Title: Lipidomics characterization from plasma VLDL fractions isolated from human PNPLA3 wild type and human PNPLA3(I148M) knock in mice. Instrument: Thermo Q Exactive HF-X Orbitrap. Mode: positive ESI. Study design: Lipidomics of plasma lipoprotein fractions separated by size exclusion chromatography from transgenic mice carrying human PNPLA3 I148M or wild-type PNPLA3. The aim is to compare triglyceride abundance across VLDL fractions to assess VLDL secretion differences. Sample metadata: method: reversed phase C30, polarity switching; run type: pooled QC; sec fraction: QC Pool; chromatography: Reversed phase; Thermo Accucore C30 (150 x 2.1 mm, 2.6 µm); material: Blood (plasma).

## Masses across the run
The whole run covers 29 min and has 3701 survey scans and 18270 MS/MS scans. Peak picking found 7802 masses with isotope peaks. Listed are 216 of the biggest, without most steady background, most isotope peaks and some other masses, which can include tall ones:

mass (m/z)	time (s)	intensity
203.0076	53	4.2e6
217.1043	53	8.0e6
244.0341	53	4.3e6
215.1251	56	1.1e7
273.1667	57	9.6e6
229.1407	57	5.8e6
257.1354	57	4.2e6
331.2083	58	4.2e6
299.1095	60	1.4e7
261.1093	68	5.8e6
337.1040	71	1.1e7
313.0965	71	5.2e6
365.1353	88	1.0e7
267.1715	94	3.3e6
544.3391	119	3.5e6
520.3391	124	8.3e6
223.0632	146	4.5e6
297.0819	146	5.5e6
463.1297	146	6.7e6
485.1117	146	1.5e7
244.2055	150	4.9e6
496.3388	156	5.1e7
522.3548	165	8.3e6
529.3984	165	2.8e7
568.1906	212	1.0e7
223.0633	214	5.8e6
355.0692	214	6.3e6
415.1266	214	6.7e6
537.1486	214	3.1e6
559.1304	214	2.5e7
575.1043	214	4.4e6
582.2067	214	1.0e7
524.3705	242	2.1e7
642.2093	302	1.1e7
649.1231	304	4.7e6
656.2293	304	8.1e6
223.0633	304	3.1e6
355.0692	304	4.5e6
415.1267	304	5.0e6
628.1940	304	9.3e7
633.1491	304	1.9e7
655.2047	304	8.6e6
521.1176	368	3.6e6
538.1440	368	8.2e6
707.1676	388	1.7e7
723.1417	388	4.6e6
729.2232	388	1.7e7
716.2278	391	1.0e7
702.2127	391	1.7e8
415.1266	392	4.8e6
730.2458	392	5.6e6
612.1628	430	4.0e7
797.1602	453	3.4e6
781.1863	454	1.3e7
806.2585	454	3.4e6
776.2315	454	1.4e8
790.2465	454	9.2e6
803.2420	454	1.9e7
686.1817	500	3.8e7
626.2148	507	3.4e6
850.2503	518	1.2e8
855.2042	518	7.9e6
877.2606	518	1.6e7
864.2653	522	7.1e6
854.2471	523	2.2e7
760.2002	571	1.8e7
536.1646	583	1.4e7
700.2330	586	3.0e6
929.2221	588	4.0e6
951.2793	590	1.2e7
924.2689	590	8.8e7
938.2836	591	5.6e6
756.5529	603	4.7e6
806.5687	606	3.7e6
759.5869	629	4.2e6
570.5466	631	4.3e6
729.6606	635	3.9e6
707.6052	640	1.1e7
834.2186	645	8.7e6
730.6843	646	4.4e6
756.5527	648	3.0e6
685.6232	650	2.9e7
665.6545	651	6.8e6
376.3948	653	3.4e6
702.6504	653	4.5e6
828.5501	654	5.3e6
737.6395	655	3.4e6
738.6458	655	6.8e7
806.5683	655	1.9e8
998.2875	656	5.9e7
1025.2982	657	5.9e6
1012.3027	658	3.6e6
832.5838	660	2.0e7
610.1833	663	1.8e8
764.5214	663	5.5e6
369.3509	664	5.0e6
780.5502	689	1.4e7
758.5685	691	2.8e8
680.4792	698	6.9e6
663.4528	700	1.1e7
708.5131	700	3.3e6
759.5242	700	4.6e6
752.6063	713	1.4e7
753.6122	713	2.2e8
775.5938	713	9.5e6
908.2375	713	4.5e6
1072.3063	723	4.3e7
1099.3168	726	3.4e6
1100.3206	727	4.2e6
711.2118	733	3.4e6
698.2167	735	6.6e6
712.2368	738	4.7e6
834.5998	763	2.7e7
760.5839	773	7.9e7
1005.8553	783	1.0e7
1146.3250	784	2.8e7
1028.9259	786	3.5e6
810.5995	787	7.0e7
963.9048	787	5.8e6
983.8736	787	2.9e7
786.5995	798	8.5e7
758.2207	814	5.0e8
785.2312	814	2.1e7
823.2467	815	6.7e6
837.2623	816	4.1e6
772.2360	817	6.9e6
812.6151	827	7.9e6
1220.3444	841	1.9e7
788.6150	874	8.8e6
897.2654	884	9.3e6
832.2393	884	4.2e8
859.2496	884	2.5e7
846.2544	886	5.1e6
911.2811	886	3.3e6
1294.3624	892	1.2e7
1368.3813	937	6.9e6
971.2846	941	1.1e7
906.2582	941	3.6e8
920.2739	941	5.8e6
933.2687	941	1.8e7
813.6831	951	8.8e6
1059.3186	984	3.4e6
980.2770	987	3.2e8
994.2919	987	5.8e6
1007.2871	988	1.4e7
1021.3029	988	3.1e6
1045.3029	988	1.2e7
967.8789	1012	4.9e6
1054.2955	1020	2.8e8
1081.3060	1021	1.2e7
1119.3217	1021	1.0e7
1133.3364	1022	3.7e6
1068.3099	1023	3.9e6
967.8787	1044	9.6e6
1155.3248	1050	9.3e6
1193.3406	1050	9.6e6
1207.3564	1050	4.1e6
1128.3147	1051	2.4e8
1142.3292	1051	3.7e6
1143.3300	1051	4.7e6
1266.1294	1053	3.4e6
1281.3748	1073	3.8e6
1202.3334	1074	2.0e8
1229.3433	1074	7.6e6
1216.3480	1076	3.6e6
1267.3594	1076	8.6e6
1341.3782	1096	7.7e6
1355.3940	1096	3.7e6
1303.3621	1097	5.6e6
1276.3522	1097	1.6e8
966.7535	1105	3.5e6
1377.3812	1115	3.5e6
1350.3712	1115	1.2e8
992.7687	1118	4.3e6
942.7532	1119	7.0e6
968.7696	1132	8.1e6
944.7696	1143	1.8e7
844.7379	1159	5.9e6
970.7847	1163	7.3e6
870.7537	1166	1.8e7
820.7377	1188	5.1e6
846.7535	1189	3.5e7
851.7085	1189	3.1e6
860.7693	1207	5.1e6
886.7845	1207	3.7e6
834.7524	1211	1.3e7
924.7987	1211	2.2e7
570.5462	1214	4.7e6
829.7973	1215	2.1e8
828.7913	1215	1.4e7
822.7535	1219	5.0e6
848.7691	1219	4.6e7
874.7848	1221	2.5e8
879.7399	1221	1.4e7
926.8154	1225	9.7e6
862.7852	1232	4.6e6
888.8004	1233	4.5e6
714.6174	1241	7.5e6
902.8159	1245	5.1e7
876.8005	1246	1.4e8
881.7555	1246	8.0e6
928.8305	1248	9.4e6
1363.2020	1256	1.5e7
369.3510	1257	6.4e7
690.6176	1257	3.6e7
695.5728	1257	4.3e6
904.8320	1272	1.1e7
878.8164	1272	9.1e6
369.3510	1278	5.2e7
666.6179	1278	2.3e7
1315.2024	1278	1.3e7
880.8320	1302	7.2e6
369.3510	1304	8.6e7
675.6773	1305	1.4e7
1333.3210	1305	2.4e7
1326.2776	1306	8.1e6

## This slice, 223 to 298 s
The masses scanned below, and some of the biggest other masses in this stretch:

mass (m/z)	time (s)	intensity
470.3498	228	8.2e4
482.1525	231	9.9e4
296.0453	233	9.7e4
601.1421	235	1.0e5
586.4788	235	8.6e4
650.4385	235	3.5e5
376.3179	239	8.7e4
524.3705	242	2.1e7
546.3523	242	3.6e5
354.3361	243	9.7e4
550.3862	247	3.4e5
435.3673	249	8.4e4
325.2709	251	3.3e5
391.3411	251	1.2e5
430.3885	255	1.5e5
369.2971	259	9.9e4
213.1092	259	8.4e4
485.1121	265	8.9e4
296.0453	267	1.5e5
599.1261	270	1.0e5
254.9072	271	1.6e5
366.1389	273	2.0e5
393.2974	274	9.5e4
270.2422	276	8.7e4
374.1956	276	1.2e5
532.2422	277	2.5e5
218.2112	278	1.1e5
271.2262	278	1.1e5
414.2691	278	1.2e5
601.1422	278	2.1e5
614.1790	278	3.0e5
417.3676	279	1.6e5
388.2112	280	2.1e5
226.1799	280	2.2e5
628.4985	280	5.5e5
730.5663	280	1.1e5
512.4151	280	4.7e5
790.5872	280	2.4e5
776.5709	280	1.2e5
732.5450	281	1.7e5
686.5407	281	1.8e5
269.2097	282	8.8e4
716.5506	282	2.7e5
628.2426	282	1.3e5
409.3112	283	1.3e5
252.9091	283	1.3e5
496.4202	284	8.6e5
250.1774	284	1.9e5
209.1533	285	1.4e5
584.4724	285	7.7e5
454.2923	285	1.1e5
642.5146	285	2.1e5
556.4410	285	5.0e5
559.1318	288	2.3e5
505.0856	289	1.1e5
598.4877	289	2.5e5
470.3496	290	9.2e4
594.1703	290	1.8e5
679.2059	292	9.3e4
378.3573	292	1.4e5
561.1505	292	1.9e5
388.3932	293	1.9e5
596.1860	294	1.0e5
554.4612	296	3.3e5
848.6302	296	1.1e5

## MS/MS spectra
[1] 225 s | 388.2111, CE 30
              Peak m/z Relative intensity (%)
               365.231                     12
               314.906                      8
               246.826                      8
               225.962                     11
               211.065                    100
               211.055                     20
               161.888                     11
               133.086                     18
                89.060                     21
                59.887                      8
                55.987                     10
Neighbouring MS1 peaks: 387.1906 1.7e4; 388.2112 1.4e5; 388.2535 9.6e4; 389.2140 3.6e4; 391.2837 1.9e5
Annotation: By mass alone: 133.086 C6H13O3+, 89.060 C4H9O2+. Possible markers: 133.086 (polyethylene glycol unit), 89.060 (polyethylene glycol unit).

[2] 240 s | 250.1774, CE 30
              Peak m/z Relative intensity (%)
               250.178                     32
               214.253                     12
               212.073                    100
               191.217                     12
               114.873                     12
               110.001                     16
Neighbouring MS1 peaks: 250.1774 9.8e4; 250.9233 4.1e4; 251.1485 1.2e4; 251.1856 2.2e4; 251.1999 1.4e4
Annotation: Composition C13H25NNaO2+; not identified further. Another ion of the same compound would help confirm this. Much of the strong signal is not assigned to this ion.

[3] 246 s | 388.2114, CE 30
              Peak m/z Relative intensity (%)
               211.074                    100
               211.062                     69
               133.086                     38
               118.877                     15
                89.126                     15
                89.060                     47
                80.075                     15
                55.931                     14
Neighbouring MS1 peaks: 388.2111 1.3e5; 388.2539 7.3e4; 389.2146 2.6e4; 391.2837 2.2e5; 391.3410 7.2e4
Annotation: By mass alone: 133.086 C6H13O3+, 89.060 C4H9O2+. Possible markers: 133.086 (polyethylene glycol unit), 89.060 (polyethylene glycol unit).

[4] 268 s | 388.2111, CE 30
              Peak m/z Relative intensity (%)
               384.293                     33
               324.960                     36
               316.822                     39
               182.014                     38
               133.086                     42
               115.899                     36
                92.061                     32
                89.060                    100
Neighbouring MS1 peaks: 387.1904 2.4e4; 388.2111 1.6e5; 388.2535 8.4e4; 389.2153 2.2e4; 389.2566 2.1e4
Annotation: Ion formula probably C22H30NO5+. Much of the strong signal is not assigned to this ion.

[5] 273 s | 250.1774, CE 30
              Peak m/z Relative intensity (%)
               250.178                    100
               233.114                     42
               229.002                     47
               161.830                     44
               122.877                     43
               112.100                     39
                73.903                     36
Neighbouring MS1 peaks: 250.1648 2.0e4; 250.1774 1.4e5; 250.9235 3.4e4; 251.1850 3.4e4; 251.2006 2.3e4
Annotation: Composition C13H25NNaO2+; not identified further. Another ion of the same compound would help confirm this. Much of the strong signal is not assigned to this ion.

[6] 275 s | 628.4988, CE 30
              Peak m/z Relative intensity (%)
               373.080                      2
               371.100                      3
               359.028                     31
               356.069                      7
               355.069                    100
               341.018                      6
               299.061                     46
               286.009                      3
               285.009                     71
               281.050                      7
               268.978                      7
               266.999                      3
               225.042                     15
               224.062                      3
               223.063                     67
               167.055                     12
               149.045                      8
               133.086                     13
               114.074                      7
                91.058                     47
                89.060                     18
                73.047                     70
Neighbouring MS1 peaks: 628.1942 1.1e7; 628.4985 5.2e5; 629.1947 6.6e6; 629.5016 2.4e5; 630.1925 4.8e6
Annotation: Reads as siloxane background ion. Estimated probability 0.95. The spectrum may be mixed.

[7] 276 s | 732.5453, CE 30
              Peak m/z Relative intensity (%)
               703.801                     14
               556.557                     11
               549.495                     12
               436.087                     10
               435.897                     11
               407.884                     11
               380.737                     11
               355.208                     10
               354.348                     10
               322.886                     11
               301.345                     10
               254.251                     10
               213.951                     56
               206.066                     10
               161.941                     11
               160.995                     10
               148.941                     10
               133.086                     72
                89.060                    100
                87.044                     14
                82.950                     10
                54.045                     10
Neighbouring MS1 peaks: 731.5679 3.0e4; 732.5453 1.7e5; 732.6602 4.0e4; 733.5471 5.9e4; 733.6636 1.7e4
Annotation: Likely formula C36H74O13 ([M+NH4]+, ion C36H78NO13+). Estimated probability 0.74.
Ranked candidates for C36H74O13 [M+NH4]+: CCCCCCCCCCCCOCCOCCOCCOCCOCCOCCOCCOCCOCCOCCOCCOCCO: 0.20; CCCCCCCOCCOCCOCCOCCOCCOCCOCCOCCOCCOCCOCCOCCOCCCCC: 0.06; CCCCCCOCCOCCOCCOCCOCCOCCOCCOCCOCCOCCOCCOCCOCCCCCC: 0.04; CCCCCCCCOCCOCCOCCOCCOCCOCCOCCOCCOCCOCCOCCOCCOCCCC: 0.04; other: 0.66
Fragment ions: 87.044 C4H7O2+; 89.060 C4H9O2+; 133.086 C6H13O3+; 160.995 C4H3NO6+•; 206.066 C7H12NO6+

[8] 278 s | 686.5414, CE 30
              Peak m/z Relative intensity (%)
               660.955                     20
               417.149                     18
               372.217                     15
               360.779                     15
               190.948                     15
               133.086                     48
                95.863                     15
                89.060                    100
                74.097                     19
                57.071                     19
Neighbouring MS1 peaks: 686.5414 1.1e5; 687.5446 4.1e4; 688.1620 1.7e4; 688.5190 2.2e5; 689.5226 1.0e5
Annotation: By mass alone: 133.086 C6H13O3+, 89.060 C4H9O2+, 74.097 C4H12N+. Possible markers: 133.086 (polyethylene glycol unit), 89.060 (polyethylene glycol unit).

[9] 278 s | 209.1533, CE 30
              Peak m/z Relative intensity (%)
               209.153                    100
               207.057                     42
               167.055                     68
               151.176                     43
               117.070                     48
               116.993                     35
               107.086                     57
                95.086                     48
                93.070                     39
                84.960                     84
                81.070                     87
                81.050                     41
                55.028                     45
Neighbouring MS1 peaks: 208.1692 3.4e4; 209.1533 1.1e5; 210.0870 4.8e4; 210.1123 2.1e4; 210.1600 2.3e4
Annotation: Ion formula probably C13H21O2+. May be an in-source fragment. Much of the strong signal is not assigned to this ion.

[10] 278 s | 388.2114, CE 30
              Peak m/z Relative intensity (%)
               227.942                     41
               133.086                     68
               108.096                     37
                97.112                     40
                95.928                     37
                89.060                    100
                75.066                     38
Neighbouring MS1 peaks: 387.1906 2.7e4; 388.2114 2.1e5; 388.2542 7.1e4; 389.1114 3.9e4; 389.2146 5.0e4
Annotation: Ion formula probably C22H30NO5+.

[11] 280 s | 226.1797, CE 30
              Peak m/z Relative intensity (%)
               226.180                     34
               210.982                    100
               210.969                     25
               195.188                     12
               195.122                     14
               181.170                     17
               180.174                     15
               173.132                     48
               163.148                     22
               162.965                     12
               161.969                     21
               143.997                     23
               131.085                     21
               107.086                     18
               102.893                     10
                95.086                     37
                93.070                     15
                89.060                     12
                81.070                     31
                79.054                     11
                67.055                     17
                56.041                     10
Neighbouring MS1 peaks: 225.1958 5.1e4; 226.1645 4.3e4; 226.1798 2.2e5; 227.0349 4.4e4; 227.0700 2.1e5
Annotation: Ion formula probably C13H24NO2+.

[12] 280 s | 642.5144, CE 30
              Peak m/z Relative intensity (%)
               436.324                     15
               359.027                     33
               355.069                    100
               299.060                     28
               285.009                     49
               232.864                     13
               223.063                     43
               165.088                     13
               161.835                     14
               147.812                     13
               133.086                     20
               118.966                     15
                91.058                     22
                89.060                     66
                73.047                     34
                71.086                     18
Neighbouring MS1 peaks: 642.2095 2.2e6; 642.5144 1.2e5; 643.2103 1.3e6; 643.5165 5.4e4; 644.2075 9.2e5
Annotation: Reads as siloxane background ion. Estimated probability 0.95. The spectrum may be mixed.

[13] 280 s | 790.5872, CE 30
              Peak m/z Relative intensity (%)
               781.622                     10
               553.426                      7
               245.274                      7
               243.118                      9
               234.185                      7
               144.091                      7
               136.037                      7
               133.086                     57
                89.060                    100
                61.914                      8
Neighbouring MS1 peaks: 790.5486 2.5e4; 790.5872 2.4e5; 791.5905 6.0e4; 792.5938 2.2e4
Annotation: By mass alone: 133.086 C6H13O3+, 89.060 C4H9O2+. Possible markers: 133.086 (polyethylene glycol unit), 89.060 (polyethylene glycol unit).

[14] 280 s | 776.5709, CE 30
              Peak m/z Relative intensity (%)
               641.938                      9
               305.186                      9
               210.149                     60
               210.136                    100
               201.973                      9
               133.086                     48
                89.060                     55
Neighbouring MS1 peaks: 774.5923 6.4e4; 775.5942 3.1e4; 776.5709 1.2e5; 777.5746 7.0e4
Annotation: By mass alone: 133.086 C6H13O3+, 89.060 C4H9O2+. Possible markers: 133.086 (polyethylene glycol unit), 89.060 (polyethylene glycol unit).

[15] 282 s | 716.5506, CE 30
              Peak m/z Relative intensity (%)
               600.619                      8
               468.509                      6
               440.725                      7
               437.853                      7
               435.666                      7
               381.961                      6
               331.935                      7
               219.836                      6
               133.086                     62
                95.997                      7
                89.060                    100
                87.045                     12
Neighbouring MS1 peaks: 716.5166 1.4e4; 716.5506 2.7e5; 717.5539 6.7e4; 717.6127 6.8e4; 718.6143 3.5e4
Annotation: Likely formula C36H74O12 ([M+NH4]+, ion C36H78NO12+). This scan alone may not settle the call. Estimated probability 0.72.
Ranked candidates for C36H74O12 [M+NH4]+: CCCCCCCCCCCCCCOCCOCCOCCOCCOCCOCCOCCOCCOCCOCCOCCO: 0.33; other: 0.67
Fragment ions: 87.045 C4H7O2+; 89.060 C4H9O2+; 133.086 C6H13O3+

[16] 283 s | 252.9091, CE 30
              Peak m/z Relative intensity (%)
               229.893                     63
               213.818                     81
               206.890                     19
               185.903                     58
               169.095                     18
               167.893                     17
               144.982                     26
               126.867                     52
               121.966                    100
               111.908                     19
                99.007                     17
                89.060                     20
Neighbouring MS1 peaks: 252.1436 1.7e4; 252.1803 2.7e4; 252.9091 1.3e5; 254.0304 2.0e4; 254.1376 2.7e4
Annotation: Reads as inorganic or metal-containing ion. Estimated probability 0.80.

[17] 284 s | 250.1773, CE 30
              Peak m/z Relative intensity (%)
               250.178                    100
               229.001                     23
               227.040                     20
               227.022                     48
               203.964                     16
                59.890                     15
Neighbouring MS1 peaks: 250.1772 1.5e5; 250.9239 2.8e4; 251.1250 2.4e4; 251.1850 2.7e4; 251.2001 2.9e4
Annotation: Composition C13H25NNaO2+; not identified further. Another ion of the same compound would help confirm this. Much of the strong signal is not assigned to this ion.

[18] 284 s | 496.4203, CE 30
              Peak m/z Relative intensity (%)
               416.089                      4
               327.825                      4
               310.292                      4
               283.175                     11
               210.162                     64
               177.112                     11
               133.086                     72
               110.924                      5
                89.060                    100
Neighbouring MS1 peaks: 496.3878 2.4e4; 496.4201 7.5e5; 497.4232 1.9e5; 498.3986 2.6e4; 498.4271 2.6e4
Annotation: [M+NH4]+ of C26H54O7; a weak lead is 3,6,9,12,15,18-Hexaoxadotriacontan-1-ol, CCCCCCCCCCCCCCOCCOCCOCCOCCOCCOCCO or something close to it. Estimated probability 0.51.
Ranked candidates for C26H54O7 [M+NH4]+: 3,6,9,12,15,18-Hexaoxadotriacontan-1-ol, CCCCCCCCCCCCCCOCCOCCOCCOCCOCCOCCO: 0.27; other: 0.73
Fragment ions: 283.175 C12H27O7+

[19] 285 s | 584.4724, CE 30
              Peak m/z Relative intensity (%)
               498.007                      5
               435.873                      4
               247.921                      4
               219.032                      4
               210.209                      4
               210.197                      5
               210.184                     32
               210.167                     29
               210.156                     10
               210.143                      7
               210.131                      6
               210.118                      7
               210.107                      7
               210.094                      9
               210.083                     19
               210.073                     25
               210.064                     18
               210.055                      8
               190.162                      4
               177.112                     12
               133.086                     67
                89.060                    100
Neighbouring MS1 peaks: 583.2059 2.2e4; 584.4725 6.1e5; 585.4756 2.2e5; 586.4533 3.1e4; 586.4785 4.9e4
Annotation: Likely formula C30H62O9 ([M+NH4]+, ion C30H66NO9+). Estimated probability 0.74.
Ranked candidates for C30H62O9 [M+NH4]+: CCCCCCCCCCCCCCOCCOCCOCCOCCOCCOCCOCCOCCO: 0.46; CCCCCCCCOCCOCCOCCOCCOCCOCCOCCOCCOCCCCCC: 0.04; CCCCCCCOCCOCCOCCOCCOCCOCCOCCOCCOCCCCCCC: 0.03; other: 0.47
Fragment ions: 89.060 C4H9O2+; 133.086 C6H13O3+; 177.112 C8H17O4+

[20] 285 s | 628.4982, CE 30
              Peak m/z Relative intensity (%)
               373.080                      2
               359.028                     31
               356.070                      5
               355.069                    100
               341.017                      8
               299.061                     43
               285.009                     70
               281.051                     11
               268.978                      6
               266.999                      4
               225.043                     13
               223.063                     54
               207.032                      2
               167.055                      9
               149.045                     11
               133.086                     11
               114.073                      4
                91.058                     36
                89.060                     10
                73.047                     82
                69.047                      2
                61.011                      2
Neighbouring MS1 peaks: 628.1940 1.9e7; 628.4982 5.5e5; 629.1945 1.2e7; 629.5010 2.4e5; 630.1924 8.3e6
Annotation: By mass alone: 149.045 C5H9O5+, 133.086 C6H13O3+, 89.060 C4H9O2+. The spectrum may be mixed.

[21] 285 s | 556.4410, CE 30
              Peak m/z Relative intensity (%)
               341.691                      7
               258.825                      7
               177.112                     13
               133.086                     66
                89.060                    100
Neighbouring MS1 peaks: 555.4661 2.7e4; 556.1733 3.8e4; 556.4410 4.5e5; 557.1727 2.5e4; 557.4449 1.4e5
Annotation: [M+NH4]+ of C28H58O9; a weak lead is Octaethylene glycol monododecyl ether, CCCCCCCCCCCCOCCOCCOCCOCCOCCOCCOCCOCCO or something close to it. Estimated probability 0.53.
Ranked candidates for C28H58O9 [M+NH4]+: Octaethylene glycol monododecyl ether, CCCCCCCCCCCCOCCOCCOCCOCCOCCOCCOCCOCCO: 0.45; other: 0.55
Fragment ions: 89.060 C4H9O2+; 133.086 C6H13O3+; 177.112 C8H17O4+

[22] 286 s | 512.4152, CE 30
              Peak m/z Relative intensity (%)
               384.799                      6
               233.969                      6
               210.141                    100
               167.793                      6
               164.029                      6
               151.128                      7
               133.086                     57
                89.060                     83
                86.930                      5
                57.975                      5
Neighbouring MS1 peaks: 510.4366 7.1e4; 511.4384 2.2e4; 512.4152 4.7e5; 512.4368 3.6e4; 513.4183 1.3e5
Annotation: Ion formula probably C26H58NO8+. Estimated probability 0.69.
Ranked candidates for C26H54O8 [M+NH4]+: Dodecylheptaglycol, CCCCCCCCCCCCOCCOCCOCCOCCOCCOCCOCCO: 0.39; CCCCCCOCCOCCOCCOCCOCCOCCOCCOCCCCCC: 0.06; CCCCCCCOCCOCCOCCOCCOCCOCCOCCOCCCCC: 0.04; other: 0.51
Fragment ions: 89.060 C4H9O2+; 133.086 C6H13O3+; 210.141 C16H18+•

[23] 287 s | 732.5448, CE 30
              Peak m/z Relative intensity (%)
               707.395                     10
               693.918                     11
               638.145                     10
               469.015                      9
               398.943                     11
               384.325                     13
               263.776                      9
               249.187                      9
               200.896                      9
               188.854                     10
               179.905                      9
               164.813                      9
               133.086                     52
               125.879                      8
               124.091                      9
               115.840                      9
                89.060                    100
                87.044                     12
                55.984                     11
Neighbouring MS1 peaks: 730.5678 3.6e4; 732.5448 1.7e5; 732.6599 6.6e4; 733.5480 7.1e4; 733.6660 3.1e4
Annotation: Ion formula probably C36H78NO13+. This scan alone may not settle the call. Estimated probability 0.72.
Ranked candidates for C36H74O13 [M+NH4]+: CCCCCCCCCCCCOCCOCCOCCOCCOCCOCCOCCOCCOCCOCCOCCOCCO: 0.13; CCCCCCCOCCOCCOCCOCCOCCOCCOCCOCCOCCOCCOCCOCCOCCCCC: 0.04; CCCCCCOCCOCCOCCOCCOCCOCCOCCOCCOCCOCCOCCOCCOCCCCCC: 0.03; other: 0.80
Fragment ions: 87.044 C4H7O2+; 89.060 C4H9O2+; 133.086 C6H13O3+

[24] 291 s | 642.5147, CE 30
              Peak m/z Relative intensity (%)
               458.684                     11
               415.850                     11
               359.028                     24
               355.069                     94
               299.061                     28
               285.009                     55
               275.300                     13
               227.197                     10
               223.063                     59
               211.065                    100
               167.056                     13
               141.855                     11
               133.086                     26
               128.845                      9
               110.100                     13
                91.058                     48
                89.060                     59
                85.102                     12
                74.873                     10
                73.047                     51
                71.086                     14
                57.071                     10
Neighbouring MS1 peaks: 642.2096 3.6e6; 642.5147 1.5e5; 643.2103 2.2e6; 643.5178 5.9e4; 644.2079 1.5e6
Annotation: Reads as siloxane background ion. Estimated probability 0.95. The spectrum may be mixed.

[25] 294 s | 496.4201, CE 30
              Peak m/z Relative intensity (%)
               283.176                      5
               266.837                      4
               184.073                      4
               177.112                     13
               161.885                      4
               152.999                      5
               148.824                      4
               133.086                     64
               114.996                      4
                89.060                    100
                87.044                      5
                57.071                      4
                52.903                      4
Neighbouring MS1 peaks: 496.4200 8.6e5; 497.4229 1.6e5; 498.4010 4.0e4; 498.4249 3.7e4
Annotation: Likely formula C26H54O7 ([M+NH4]+, ion C26H58NO7+). Estimated probability 0.88.
Fragment ions: 57.071 C4H9+; 87.044 C4H7O2+; 283.176 C12H27O7+

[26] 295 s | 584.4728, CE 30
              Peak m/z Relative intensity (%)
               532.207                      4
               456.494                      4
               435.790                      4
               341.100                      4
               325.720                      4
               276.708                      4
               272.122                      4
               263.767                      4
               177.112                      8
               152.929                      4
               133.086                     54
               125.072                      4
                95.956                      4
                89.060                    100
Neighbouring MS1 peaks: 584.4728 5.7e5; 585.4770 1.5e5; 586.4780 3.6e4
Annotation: Ion formula probably C30H66NO9+. This scan alone may not settle the call. Estimated probability 0.73.
Ranked candidates for C30H62O9 [M+NH4]+: CCCCCCCCCCCCCCOCCOCCOCCOCCOCCOCCOCCOCCO: 0.29; other: 0.71
Fragment ions: 89.060 C4H9O2+; 133.086 C6H13O3+; 177.112 C8H17O4+

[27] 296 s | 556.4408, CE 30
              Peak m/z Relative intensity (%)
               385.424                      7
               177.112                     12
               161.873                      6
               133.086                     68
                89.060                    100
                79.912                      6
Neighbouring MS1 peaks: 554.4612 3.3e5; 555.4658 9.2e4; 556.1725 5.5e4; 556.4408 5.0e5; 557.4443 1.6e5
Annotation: [M+NH4]+ of C28H58O9; a weak lead is Octaethylene glycol monododecyl ether, CCCCCCCCCCCCOCCOCCOCCOCCOCCOCCOCCOCCO or something close to it. Estimated probability 0.52.
Ranked candidates for C28H58O9 [M+NH4]+: Octaethylene glycol monododecyl ether, CCCCCCCCCCCCOCCOCCOCCOCCOCCOCCOCCOCCO: 0.41; other: 0.59
Fragment ions: 89.060 C4H9O2+; 133.086 C6H13O3+; 177.112 C8H17O4+

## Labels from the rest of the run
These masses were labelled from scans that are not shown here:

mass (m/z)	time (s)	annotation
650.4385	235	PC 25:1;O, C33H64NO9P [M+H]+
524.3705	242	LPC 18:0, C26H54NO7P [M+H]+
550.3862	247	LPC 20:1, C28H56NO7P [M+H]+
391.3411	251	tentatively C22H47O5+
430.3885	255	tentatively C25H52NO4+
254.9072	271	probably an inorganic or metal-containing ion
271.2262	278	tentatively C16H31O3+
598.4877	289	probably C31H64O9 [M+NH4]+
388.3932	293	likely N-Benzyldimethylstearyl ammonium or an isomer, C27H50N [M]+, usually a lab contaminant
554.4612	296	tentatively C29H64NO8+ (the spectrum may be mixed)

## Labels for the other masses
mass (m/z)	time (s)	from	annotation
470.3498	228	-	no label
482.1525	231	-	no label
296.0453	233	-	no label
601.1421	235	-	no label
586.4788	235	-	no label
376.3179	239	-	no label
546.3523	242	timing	probably [M+Na]+ of the molecule that gives 524.3705 (LPC 18:0)
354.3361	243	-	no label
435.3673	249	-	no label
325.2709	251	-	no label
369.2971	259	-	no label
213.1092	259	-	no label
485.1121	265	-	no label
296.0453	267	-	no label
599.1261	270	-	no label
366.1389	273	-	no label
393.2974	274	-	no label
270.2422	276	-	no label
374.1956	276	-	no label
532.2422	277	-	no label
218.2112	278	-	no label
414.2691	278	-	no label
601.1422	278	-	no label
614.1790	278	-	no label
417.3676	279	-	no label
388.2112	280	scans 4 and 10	tentatively C22H30NO5+ (the spectrum may be mixed)
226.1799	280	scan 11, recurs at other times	tentatively C13H24NO2+ (perhaps background, or a peak's tail)
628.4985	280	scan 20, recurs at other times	no label (perhaps background, or a peak's tail)
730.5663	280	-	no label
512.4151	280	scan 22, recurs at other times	tentatively C26H58NO8+ (perhaps background, or a peak's tail)
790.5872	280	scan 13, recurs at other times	no label (perhaps background, or a peak's tail)
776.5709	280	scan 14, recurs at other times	no label (perhaps background, or a peak's tail)
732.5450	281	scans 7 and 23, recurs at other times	probably C36H74O13 [M+NH4]+ (perhaps background, or a peak's tail)
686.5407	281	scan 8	no label
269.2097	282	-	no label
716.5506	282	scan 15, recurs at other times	probably C36H74O12 [M+NH4]+ (perhaps background, or a peak's tail)
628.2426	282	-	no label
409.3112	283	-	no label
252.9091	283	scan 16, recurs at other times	probably an inorganic or metal-containing ion (perhaps background, or a peak's tail)
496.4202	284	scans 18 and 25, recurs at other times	tentatively 3,6,9,12,15,18-Hexaoxadotriacontan-1-ol or an isomer, C26H54O7 [M+NH4]+, usually a lab contaminant (perhaps background, or a peak's tail)
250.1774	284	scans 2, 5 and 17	probably C13H25NNaO2+ (the spectrum may be mixed)
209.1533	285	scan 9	tentatively C13H21O2+ (the spectrum may be mixed)
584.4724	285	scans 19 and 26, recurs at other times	probably C30H62O9 [M+NH4]+ (perhaps background, or a peak's tail)
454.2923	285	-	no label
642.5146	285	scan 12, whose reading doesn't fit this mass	no label
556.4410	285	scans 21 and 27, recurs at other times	tentatively Octaethylene glycol monododecyl ether or an isomer, C28H58O9 [M+NH4]+, usually a lab contaminant (perhaps background, or a peak's tail)
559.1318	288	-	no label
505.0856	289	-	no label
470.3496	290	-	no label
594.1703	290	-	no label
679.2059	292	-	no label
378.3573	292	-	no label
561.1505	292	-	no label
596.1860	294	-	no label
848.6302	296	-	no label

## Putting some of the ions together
- At 242 s, 2 masses probably come from one molecule, LPC 18:0 (C26H54NO7P): 524.3705 [M+H]+ and 546.3523 [M+Na]+.